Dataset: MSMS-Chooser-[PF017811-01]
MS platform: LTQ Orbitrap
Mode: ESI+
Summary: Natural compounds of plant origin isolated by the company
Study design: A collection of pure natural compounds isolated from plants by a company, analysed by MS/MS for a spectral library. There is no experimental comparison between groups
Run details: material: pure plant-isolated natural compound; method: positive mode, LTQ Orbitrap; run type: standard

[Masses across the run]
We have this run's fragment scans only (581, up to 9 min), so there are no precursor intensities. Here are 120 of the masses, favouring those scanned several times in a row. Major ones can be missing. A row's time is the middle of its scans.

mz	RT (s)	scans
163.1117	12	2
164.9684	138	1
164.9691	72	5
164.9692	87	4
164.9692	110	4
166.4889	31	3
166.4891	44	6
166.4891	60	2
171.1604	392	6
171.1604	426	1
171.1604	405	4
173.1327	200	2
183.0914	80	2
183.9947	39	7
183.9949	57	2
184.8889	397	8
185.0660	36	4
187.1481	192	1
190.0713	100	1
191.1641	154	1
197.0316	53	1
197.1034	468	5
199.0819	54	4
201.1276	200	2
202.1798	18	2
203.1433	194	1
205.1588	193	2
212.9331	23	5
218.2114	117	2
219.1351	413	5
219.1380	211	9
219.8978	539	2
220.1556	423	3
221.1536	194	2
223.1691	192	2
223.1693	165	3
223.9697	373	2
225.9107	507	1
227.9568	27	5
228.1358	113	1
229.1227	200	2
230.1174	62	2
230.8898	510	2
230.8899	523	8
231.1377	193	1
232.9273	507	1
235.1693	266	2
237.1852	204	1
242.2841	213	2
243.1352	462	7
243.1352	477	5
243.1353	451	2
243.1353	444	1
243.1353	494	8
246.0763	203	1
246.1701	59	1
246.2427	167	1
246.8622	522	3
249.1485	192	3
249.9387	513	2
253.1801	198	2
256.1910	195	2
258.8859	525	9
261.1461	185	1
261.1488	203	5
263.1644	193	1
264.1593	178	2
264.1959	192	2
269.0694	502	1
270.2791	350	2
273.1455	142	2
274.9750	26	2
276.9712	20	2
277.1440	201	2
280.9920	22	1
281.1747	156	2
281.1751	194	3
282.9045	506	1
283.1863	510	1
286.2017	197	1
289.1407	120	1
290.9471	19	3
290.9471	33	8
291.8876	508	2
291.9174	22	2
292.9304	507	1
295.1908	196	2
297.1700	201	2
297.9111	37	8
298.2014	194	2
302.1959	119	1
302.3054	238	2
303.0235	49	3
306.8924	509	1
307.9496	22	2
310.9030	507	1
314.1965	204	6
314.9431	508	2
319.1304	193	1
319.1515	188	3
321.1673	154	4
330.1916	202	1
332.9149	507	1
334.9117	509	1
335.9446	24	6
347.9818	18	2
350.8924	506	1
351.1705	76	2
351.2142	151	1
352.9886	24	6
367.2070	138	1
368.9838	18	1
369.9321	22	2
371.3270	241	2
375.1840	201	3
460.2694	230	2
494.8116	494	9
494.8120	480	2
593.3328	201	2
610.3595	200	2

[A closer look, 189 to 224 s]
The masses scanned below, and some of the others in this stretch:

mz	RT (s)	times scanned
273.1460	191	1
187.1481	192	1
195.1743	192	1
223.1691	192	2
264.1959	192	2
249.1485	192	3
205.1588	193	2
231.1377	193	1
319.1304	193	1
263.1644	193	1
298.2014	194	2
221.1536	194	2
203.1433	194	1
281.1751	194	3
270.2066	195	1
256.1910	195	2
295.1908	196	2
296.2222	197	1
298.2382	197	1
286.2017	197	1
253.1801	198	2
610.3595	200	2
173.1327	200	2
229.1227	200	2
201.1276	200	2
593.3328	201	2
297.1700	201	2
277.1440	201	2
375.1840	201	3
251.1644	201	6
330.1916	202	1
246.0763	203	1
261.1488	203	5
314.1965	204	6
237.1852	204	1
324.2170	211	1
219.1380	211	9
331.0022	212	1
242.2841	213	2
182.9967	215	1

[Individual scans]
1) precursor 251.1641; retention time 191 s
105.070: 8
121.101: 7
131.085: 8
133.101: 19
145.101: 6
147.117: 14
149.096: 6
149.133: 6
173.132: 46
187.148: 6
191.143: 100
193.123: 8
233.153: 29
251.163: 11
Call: Ion C15H23O3+, likely [M+H]+ of C15H22O3; structure open.
Annotated peaks:
- 251.163: C15H23O3+ (precursor)
- 233.153: C15H21O2+
- 193.123: C12H17O2+
- 191.143: C13H19O+
- 187.148: C14H19+
- 173.132: C13H17+
- 149.133: C11H17+
- 149.096: C10H13O+
- 147.117: C11H15+
- 145.101: C11H13+
- 133.101: C10H13+
- 131.085: C10H11+
- 121.101: C9H13+
- 105.070: C8H9+

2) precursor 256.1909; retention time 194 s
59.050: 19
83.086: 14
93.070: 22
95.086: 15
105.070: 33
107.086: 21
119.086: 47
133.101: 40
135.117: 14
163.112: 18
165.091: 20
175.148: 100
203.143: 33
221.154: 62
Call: Level 3: related to the [M+NH4]+ ion of a known compound, CC(=CC1CCC(C)C2CCC3(C)OC123)C(=O)O, with -C (-12.0000 Da). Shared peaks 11, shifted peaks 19. Formula C14H22O3, [M+NH4]+. The link is tentative.
Annotated peaks:
- 221.154: C14H21O2+
- 203.143: C14H19O+
- 175.148: C13H19+
- 163.112: C11H15O+
- 135.117: C10H15+
- 133.101: C10H13+
- 119.086: C9H11+
- 107.086: C8H11+
- 105.070: C8H9+
- 95.086: C7H11+
- 93.070: C7H9+
- 83.086: C6H11+

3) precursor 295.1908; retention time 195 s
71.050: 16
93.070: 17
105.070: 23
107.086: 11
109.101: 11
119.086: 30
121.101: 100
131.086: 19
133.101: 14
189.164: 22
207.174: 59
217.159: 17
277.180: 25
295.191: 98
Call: Ion C17H27O4+, likely [M+H]+ of C17H26O4; structure open.
Annotated peaks:
- 295.191: C17H27O4+ (precursor)
- 277.180: C17H25O3+
- 217.159: C15H21O+
- 207.174: C14H23O+
- 189.164: C14H21+
- 133.101: C10H13+
- 131.086: C10H11+
- 121.101: C9H13+
- 119.086: C9H11+
- 109.101: C8H13+
- 107.086: C8H11+
- 105.070: C8H9+
- 93.070: C7H9+
- 71.050: C4H7O+

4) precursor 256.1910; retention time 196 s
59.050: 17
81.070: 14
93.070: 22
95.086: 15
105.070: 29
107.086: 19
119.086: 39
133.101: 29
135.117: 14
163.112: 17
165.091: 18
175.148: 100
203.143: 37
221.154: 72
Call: Ion C14H26NO3+, likely [M+NH4]+ of C14H22O3; structure open.
Annotated peaks:
- 221.154: C14H21O2+
- 203.143: C14H19O+
- 175.148: C13H19+
- 163.112: C11H15O+
- 135.117: C10H15+
- 133.101: C10H13+
- 119.086: C9H11+
- 107.086: C8H11+
- 105.070: C8H9+
- 95.086: C7H11+
- 93.070: C7H9+
- 81.070: C6H9+
- 59.050: C3H7O+

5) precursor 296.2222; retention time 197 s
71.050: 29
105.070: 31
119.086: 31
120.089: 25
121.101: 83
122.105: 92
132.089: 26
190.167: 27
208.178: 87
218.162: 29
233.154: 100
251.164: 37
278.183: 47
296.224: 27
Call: Tentative composition C17H30NO3+.
Annotated peaks:
- 296.224: C17H30NO3+ (precursor)
- 251.164: C15H23O3+
- 233.154: C15H21O2+
- 121.101: C9H13+
- 119.086: C9H11+
- 105.070: C8H9+
- 71.050: C4H7O+

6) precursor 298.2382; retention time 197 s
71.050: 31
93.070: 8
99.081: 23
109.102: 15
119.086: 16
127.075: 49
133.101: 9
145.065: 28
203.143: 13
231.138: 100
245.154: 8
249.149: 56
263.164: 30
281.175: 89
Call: Fragments with one fitting formula: 127.075 C7H11O2+, 109.102 C8H13+, 99.081 C6H11O+, 93.070 C7H9+, 71.050 C4H7O+. Formula: undetermined. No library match.

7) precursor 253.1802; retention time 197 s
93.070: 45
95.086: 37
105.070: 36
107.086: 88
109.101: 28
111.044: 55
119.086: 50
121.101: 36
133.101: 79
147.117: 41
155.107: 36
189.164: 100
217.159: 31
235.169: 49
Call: Ion C15H25O3+, likely [M+H]+ of C15H24O3; structure open.
Annotated peaks:
- 235.169: C15H23O2+
- 217.159: C15H21O+
- 189.164: C14H21+
- 155.107: C9H15O2+
- 147.117: C11H15+
- 133.101: C10H13+
- 121.101: C9H13+
- 119.086: C9H11+
- 111.044: C6H7O2+
- 109.101: C8H13+
- 107.086: C8H11+
- 105.070: C8H9+
- 95.086: C7H11+
- 93.070: C7H9+

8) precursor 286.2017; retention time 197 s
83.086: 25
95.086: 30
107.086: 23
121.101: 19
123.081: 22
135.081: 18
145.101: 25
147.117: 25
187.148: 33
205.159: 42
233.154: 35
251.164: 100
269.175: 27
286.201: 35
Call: Level 3: related to the [M+NH4]+ ion of Isolactarorufin, CC1(C)CC2C(C1)C(C)(O)C13CC1(COC3=O)C2O, with +H2 (+2.0157 Da). 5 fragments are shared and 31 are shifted. Likely C15H24O4, observed as [M+NH4]+. Most simply two more hydrogens (a reduced form), position undetermined. The scaffold is a hypothesis.
Annotated peaks:
- 286.201: C15H28NO4+ (precursor)
- 269.175: C15H25O4+
- 251.164: C15H23O3+
- 233.154: C15H21O2+
- 205.159: C14H21O+
- 187.148: C14H19+
- 147.117: C11H15+
- 145.101: C11H13+
- 135.081: C9H11O+
- 123.081: C8H11O+
- 121.101: C9H13+
- 107.086: C8H11+
- 95.086: C7H11+
- 83.086: C6H11+

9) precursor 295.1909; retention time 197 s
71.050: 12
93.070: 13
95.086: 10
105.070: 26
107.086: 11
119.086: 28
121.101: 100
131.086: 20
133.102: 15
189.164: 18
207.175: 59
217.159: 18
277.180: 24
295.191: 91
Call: Ion C17H27O4+, likely [M+H]+ of C17H26O4; structure open.
Annotated peaks:
- 295.191: C17H27O4+ (precursor)
- 277.180: C17H25O3+
- 217.159: C15H21O+
- 207.175: C14H23O+
- 189.164: C14H21+
- 133.102: C10H13+
- 131.086: C10H11+
- 121.101: C9H13+
- 119.086: C9H11+
- 107.086: C8H11+
- 105.070: C8H9+
- 95.086: C7H11+
- 93.070: C7H9+
- 71.050: C4H7O+

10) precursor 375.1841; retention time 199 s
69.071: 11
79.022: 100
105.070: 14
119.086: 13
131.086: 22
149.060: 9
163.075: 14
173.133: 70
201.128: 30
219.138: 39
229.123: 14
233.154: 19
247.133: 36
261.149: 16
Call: Fragments with one fitting formula: 173.133 C13H17+, 131.086 C10H11+, 119.086 C9H11+, 105.070 C8H9+, 69.071 C5H9+. Ranked ion formulas (unconfirmed): C18H31O6S+, score 0.20. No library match.

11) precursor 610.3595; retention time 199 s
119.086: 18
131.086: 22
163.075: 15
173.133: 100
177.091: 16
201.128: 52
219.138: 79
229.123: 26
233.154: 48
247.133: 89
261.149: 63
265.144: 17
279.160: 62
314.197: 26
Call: Ion formula C32H52NO10+; adduct and structure open. Likely class: Prenol lipids.
Annotated peaks:
- 314.197: C16H28NO5+
- 279.160: C16H23O4+
- 265.144: C15H21O4+
- 261.149: C16H21O3+
- 247.133: C15H19O3+
- 233.154: C15H21O2+
- 229.123: C15H17O2+
- 219.138: C14H19O2+
- 201.128: C14H17O+
- 177.091: C11H13O2+
- 173.133: C13H17+
- 163.075: C10H11O2+
- 131.086: C10H11+
- 119.086: C9H11+

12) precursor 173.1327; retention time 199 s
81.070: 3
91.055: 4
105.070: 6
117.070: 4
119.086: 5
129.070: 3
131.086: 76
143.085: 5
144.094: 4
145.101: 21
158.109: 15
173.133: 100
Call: Ion formula C13H17+; adduct and structure open.
Annotated peaks:
- 173.133: C13H17+ (precursor)
- 158.109: C12H14+•
- 145.101: C11H13+
- 143.085: C11H11+
- 131.086: C10H11+
- 129.070: C10H9+
- 119.086: C9H11+
- 117.070: C9H9+
- 105.070: C8H9+
- 91.055: C7H7+
- 81.070: C6H9+

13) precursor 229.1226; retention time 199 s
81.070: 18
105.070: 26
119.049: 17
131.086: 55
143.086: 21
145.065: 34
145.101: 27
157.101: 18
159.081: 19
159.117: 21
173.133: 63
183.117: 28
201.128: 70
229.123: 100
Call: Ion formula C15H17O2+; adduct and structure open.
Annotated peaks:
- 229.123: C15H17O2+ (precursor)
- 201.128: C14H17O+
- 183.117: C14H15+
- 173.133: C13H17+
- 159.117: C12H15+
- 159.081: C11H11O+
- 157.101: C12H13+
- 145.101: C11H13+
- 145.065: C10H9O+
- 143.086: C11H11+
- 131.086: C10H11+
- 119.049: C8H7O+
- 105.070: C8H9+
- 81.070: C6H9+

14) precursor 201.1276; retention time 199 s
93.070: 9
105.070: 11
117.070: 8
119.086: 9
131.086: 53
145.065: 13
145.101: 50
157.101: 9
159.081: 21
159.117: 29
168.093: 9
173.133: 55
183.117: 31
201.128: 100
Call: Ion formula C14H17O+; adduct and structure open.
Annotated peaks:
- 201.128: C14H17O+ (precursor)
- 183.117: C14H15+
- 173.133: C13H17+
- 168.093: C13H12+•
- 159.117: C12H15+
- 159.081: C11H11O+
- 157.101: C12H13+
- 145.101: C11H13+
- 145.065: C10H9O+
- 131.086: C10H11+
- 119.086: C9H11+
- 117.070: C9H9+
- 105.070: C8H9+
- 93.070: C7H9+

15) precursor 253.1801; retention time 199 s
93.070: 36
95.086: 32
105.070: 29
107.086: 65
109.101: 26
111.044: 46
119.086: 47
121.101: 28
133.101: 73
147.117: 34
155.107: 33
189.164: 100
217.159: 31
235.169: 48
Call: Ion C15H25O3+, likely [M+H]+ of C15H24O3; structure open.
Annotated peaks:
- 235.169: C15H23O2+
- 217.159: C15H21O+
- 189.164: C14H21+
- 155.107: C9H15O2+
- 147.117: C11H15+
- 133.101: C10H13+
- 121.101: C9H13+
- 119.086: C9H11+
- 111.044: C6H7O2+
- 109.101: C8H13+
- 107.086: C8H11+
- 105.070: C8H9+
- 95.086: C7H11+
- 93.070: C7H9+

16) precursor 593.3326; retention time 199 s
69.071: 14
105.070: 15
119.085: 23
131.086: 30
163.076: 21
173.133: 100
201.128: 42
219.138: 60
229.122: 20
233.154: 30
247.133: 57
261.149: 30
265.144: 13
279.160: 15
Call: Ion formula C32H49O10+; adduct and structure open.
Annotated peaks:
- 279.160: C16H23O4+
- 265.144: C15H21O4+
- 261.149: C16H21O3+
- 247.133: C15H19O3+
- 233.154: C15H21O2+
- 229.122: C15H17O2+
- 219.138: C14H19O2+
- 201.128: C14H17O+
- 173.133: C13H17+
- 163.076: C10H11O2+
- 131.086: C10H11+
- 119.085: C9H11+
- 105.070: C8H9+
- 69.071: C5H9+

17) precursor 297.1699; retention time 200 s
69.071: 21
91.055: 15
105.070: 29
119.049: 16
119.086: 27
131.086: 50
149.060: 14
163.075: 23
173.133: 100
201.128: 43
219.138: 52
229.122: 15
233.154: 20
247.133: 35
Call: Ion formula C16H25O5+; adduct and structure open. Likely class: Furopyrans.
Annotated peaks:
- 247.133: C15H19O3+
- 233.154: C15H21O2+
- 229.122: C15H17O2+
- 219.138: C14H19O2+
- 201.128: C14H17O+
- 173.133: C13H17+
- 163.075: C10H11O2+
- 149.060: C9H9O2+
- 131.086: C10H11+
- 119.086: C9H11+
- 119.049: C8H7O+
- 105.070: C8H9+
- 91.055: C7H7+
- 69.071: C5H9+

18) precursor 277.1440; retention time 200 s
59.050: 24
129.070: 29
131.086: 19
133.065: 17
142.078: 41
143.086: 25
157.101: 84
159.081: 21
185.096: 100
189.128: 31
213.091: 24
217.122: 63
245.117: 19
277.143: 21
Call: Ion formula C16H21O4+; adduct and structure open.
Annotated peaks:
- 277.143: C16H21O4+ (precursor)
- 245.117: C15H17O3+
- 217.122: C14H17O2+
- 213.091: C14H13O2+
- 189.128: C13H17O+
- 185.096: C13H13O+
- 159.081: C11H11O+
- 157.101: C12H13+
- 143.086: C11H11+
- 142.078: C11H10+•
- 133.065: C9H9O+
- 131.086: C10H11+
- 129.070: C10H9+
- 59.050: C3H7O+

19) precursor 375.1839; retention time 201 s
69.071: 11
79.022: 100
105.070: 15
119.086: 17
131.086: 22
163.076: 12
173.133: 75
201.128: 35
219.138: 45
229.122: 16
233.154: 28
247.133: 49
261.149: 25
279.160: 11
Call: Fragments with one fitting formula: 173.133 C13H17+, 131.086 C10H11+, 119.086 C9H11+, 105.070 C8H9+, 69.071 C5H9+. Ranked ion formulas (unconfirmed): C18H31O6S+, score 0.21. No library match.

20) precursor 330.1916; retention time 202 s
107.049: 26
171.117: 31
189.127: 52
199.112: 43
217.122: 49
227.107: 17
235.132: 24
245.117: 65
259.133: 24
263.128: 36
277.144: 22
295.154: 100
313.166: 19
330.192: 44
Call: Ion C16H28NO6+, likely [M+NH4]+ of C16H24O6; structure open.
Annotated peaks:
- 330.192: C16H28NO6+ (precursor)
- 313.166: C16H25O6+
- 295.154: C16H23O5+
- 277.144: C16H21O4+
- 263.128: C15H19O4+
- 259.133: C16H19O3+
- 245.117: C15H17O3+
- 235.132: C14H19O3+
- 227.107: C15H15O2+
- 217.122: C14H17O2+
- 199.112: C14H15O+
- 189.127: C13H17O+
- 171.117: C13H15+
- 107.049: C7H7O+

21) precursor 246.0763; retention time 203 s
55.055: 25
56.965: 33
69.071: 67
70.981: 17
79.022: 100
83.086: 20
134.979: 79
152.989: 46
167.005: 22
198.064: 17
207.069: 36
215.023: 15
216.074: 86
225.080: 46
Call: Fragments with one fitting formula: 69.071 C5H9+, 55.055 C4H7+. Formula: undetermined. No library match.

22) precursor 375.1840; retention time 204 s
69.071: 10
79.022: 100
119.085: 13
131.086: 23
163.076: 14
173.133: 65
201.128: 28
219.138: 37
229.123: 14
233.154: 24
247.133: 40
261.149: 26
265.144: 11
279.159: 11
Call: Fragments with one fitting formula: 173.133 C13H17+, 131.086 C10H11+, 119.085 C9H11+, 69.071 C5H9+. Ranked ion formulas (unconfirmed): C18H31O6S+, score 0.19. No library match.

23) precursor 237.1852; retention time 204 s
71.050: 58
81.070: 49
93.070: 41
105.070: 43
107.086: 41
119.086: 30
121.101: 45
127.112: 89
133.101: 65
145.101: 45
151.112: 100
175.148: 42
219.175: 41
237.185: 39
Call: Ion formula C15H25O2+; adduct and structure open.
Annotated peaks:
- 237.185: C15H25O2+ (precursor)
- 219.175: C15H23O+
- 175.148: C13H19+
- 151.112: C10H15O+
- 133.101: C10H13+
- 127.112: C8H15O+
- 121.101: C9H13+
- 119.086: C9H11+
- 107.086: C8H11+
- 105.070: C8H9+
- 93.070: C7H9+
- 81.070: C6H9+
- 71.050: C4H7O+

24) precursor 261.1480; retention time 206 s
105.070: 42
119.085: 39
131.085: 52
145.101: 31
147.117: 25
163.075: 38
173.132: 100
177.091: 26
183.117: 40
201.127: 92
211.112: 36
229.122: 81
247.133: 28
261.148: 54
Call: Ion formula C16H21O3+; adduct and structure open. Likely class: Prenol lipids.
Annotated peaks:
- 261.148: C16H21O3+ (precursor)
- 247.133: C15H19O3+
- 229.122: C15H17O2+
- 211.112: C15H15O+
- 201.127: C14H17O+
- 183.117: C14H15+
- 177.091: C11H13O2+
- 173.132: C13H17+
- 163.075: C10H11O2+
- 147.117: C11H15+
- 145.101: C11H13+
- 131.085: C10H11+
- 119.085: C9H11+
- 105.070: C8H9+

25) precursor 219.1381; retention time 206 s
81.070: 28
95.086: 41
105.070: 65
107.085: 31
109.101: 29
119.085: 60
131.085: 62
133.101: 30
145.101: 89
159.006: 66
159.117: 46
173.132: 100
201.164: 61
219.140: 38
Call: Ion formula C14H19O2+; adduct and structure open.
Annotated peaks:
- 219.140: C14H19O2+ (precursor)
- 173.132: C13H17+
- 159.117: C12H15+
- 145.101: C11H13+
- 133.101: C10H13+
- 131.085: C10H11+
- 119.085: C9H11+
- 109.101: C8H13+
- 107.085: C8H11+
- 105.070: C8H9+
- 95.086: C7H11+
- 81.070: C6H9+

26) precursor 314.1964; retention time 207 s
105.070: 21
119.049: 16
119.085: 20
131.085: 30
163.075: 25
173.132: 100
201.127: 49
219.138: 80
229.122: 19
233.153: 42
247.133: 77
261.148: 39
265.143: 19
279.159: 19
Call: Ion C16H28NO5+, likely [M+NH4]+ of C16H24O5; structure open. Likely class: Prenol lipids.
Annotated peaks:
- 279.159: C16H23O4+
- 265.143: C15H21O4+
- 261.148: C16H21O3+
- 247.133: C15H19O3+
- 233.153: C15H21O2+
- 229.122: C15H17O2+
- 219.138: C14H19O2+
- 201.127: C14H17O+
- 173.132: C13H17+
- 163.075: C10H11O2+
- 131.085: C10H11+
- 119.085: C9H11+
- 119.049: C8H7O+
- 105.070: C8H9+

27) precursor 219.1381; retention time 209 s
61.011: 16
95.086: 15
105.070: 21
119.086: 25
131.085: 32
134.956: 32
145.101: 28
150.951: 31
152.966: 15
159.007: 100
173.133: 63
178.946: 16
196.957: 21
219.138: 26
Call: Ion formula C14H19O2+; adduct and structure open. A better scan would help confirm this.
Candidates, with the chance of each:
- C=C1CCCC2CC3OC(=O)C(=C)C3CC12 as [M+H]+ (0.07)
- 11beta,13-dihydrocostunolide, CC1=C2C(=CCC1)CCC1C(C)C(=O)OC21 as [M+H]+ (0.03)
- Phomanolide, C=C1CCCC2(C)C3COC(=O)C3CCC12O as [M+H-H2O]+ (0.03)
- not listed (0.87)
Annotated peaks:
- 219.138: C14H19O2+ (precursor)
- 173.133: C13H17+
- 145.101: C11H13+
- 131.085: C10H11+
- 119.086: C9H11+
- 105.070: C8H9+
- 95.086: C7H11+

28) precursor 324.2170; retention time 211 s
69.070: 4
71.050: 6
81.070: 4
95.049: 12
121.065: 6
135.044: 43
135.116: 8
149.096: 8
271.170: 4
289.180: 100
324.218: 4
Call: Ion C18H30NO4+, likely [M+NH4]+ of C18H26O4; structure open.
Candidates for C18H26O4 [M+NH4]+, with the chance of each:
- COc1ccc(C(=O)CCCCCCCCCC(=O)O)cc1 (in silico) (0.17)
- 4-(10-carboxydecyl)benzoic acid, O=C(O)CCCCCCCCCCc1ccc(C(=O)O)cc1 (0.09)
- 12-(2-hydroxyphenyl)-12-oxododecanoic acid, O=C(O)CCCCCCCCCCC(=O)c1ccccc1O (0.04)
- not listed (0.70)
Annotated peaks:
- 324.218: C18H30NO4+ (precursor)
- 289.180: C18H25O3+
- 271.170: C18H23O2+
- 149.096: C10H13O+
- 135.116: C10H15+
- 135.044: C8H7O2+
- 121.065: C8H9O+
- 95.049: C6H7O+
- 81.070: C6H9+
- 71.050: C4H7O+
- 69.070: C5H9+

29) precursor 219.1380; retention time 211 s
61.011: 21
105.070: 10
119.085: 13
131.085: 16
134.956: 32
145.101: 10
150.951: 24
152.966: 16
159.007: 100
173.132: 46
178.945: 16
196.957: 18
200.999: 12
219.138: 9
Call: Ion formula C14H19O2+; adduct and structure open. A better scan would help confirm this. Much of the strong signal is not assigned to this ion.

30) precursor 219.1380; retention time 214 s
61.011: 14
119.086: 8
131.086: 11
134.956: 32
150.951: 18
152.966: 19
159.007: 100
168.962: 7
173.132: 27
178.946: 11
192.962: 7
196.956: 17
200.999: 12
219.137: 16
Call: Ion formula C14H19O2+; adduct and structure open. A better scan would help confirm this. Much of the strong signal is not assigned to this ion.

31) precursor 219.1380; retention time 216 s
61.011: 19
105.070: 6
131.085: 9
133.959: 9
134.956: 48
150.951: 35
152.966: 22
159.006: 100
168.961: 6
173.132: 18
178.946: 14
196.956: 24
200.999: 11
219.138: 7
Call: Ion formula C14H19O2+; adduct and structure open. A better scan would help confirm this. Much of the strong signal is not assigned to this ion.

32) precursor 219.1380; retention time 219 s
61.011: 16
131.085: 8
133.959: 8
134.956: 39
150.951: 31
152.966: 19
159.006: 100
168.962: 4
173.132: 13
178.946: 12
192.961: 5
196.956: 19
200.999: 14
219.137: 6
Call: Tentative composition C14H19O2+. This spectrum alone may not be enough to confirm it. Much of the strong signal is not assigned to this ion.

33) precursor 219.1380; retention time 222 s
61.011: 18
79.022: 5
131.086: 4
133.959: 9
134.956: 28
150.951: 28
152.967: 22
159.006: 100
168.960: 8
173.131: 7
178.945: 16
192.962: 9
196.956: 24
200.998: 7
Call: Tentative composition C14H19O2+. This spectrum alone may not be enough to confirm it. Much of the strong signal is not assigned to this ion.

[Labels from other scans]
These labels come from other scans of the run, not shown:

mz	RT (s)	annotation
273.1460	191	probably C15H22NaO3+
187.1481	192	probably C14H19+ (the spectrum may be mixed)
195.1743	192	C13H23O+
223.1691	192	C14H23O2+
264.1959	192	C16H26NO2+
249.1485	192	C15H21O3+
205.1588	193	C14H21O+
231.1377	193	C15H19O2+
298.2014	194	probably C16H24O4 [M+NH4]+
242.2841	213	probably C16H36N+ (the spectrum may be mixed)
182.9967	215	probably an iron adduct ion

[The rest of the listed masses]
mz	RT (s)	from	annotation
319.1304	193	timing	probably [M+K]+ of the molecule that gives 298.2014 (C16H24O4)
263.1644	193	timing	probably [M+H-H2O]+ of the molecule that gives 298.2014 (C16H24O4)
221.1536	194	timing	probably [M+H-H2O]+ of the molecule that gives 256.1910 (C14H22O3)
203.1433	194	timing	probably [M+H-2H2O]+ of the molecule that gives 256.1910 (C14H22O3)
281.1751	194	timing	probably [M+H]+ of the molecule that gives 298.2014 (C16H24O4)
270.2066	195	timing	probably [M+NH4]+ of the molecule that gives 253.1801 (C15H24O3)
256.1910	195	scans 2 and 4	probably C14H22O3 [M+NH4]+
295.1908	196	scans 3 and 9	probably C17H26O4 [M+H]+
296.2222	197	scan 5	tentatively C17H30NO3+
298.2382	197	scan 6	unassigned
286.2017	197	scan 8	probably C15H24O4 [M+NH4]+
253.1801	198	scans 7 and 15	probably C15H24O3 [M+H]+
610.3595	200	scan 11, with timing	probably [2M+NH4]+ of the molecule that gives 314.1965 (C16H24O5)
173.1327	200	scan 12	C13H17+
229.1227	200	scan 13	C15H17O2+
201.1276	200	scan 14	C14H17O+
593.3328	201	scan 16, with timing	probably [2M+H]+ of the molecule that gives 314.1965 (C16H24O5)
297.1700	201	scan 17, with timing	probably [M+H]+ of the molecule that gives 314.1965 (C16H24O5)
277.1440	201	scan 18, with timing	probably [M+H-2H2O]+ of the molecule that gives 330.1916 (C16H24O6)
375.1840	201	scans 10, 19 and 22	unassigned
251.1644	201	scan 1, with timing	probably [M+H-H2O]+ of the molecule that gives 286.2017 (C15H24O4)
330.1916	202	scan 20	probably C16H24O6 [M+NH4]+
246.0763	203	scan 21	unassigned
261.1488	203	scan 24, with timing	probably [M+H-2H2O]+ of the molecule that gives 314.1965 (C16H24O5)
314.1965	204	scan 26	probably C16H24O5 [M+NH4]+
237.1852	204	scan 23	C15H25O2+
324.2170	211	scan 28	probably C18H26O4 [M+NH4]+
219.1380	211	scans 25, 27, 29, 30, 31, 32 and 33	C14H19O2+
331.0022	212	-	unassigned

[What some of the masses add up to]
- At 194 s, 4 masses probably come from one molecule, C16H24O4: 298.2014 [M+NH4]+, 281.1751 [M+H]+, 319.1304 [M+K]+ and 263.1644 [M+H-H2O]+.
- At 195 s, 3 masses probably come from one molecule, C14H22O3: 256.1910 [M+NH4]+, 221.1536 [M+H-H2O]+ and 203.1433 [M+H-2H2O]+.
- At 197 s, 2 masses probably come from one molecule, C15H24O4: 286.2017 [M+NH4]+ and 251.1644 [M+H-H2O]+.
- At 198 s, 2 masses probably come from one molecule, C15H24O3: 253.1801 [M+H]+ and 270.2066 [M+NH4]+.
- At 202 s, 2 masses probably come from one molecule, C16H24O6: 330.1916 [M+NH4]+ and 277.1440 [M+H-2H2O]+.
- At 204 s, 5 masses probably come from one molecule, C16H24O5: 314.1965 [M+NH4]+, 297.1700 [M+H]+, 261.1488 [M+H-2H2O]+, 593.3328 [2M+H]+ and 610.3595 [2M+NH4]+.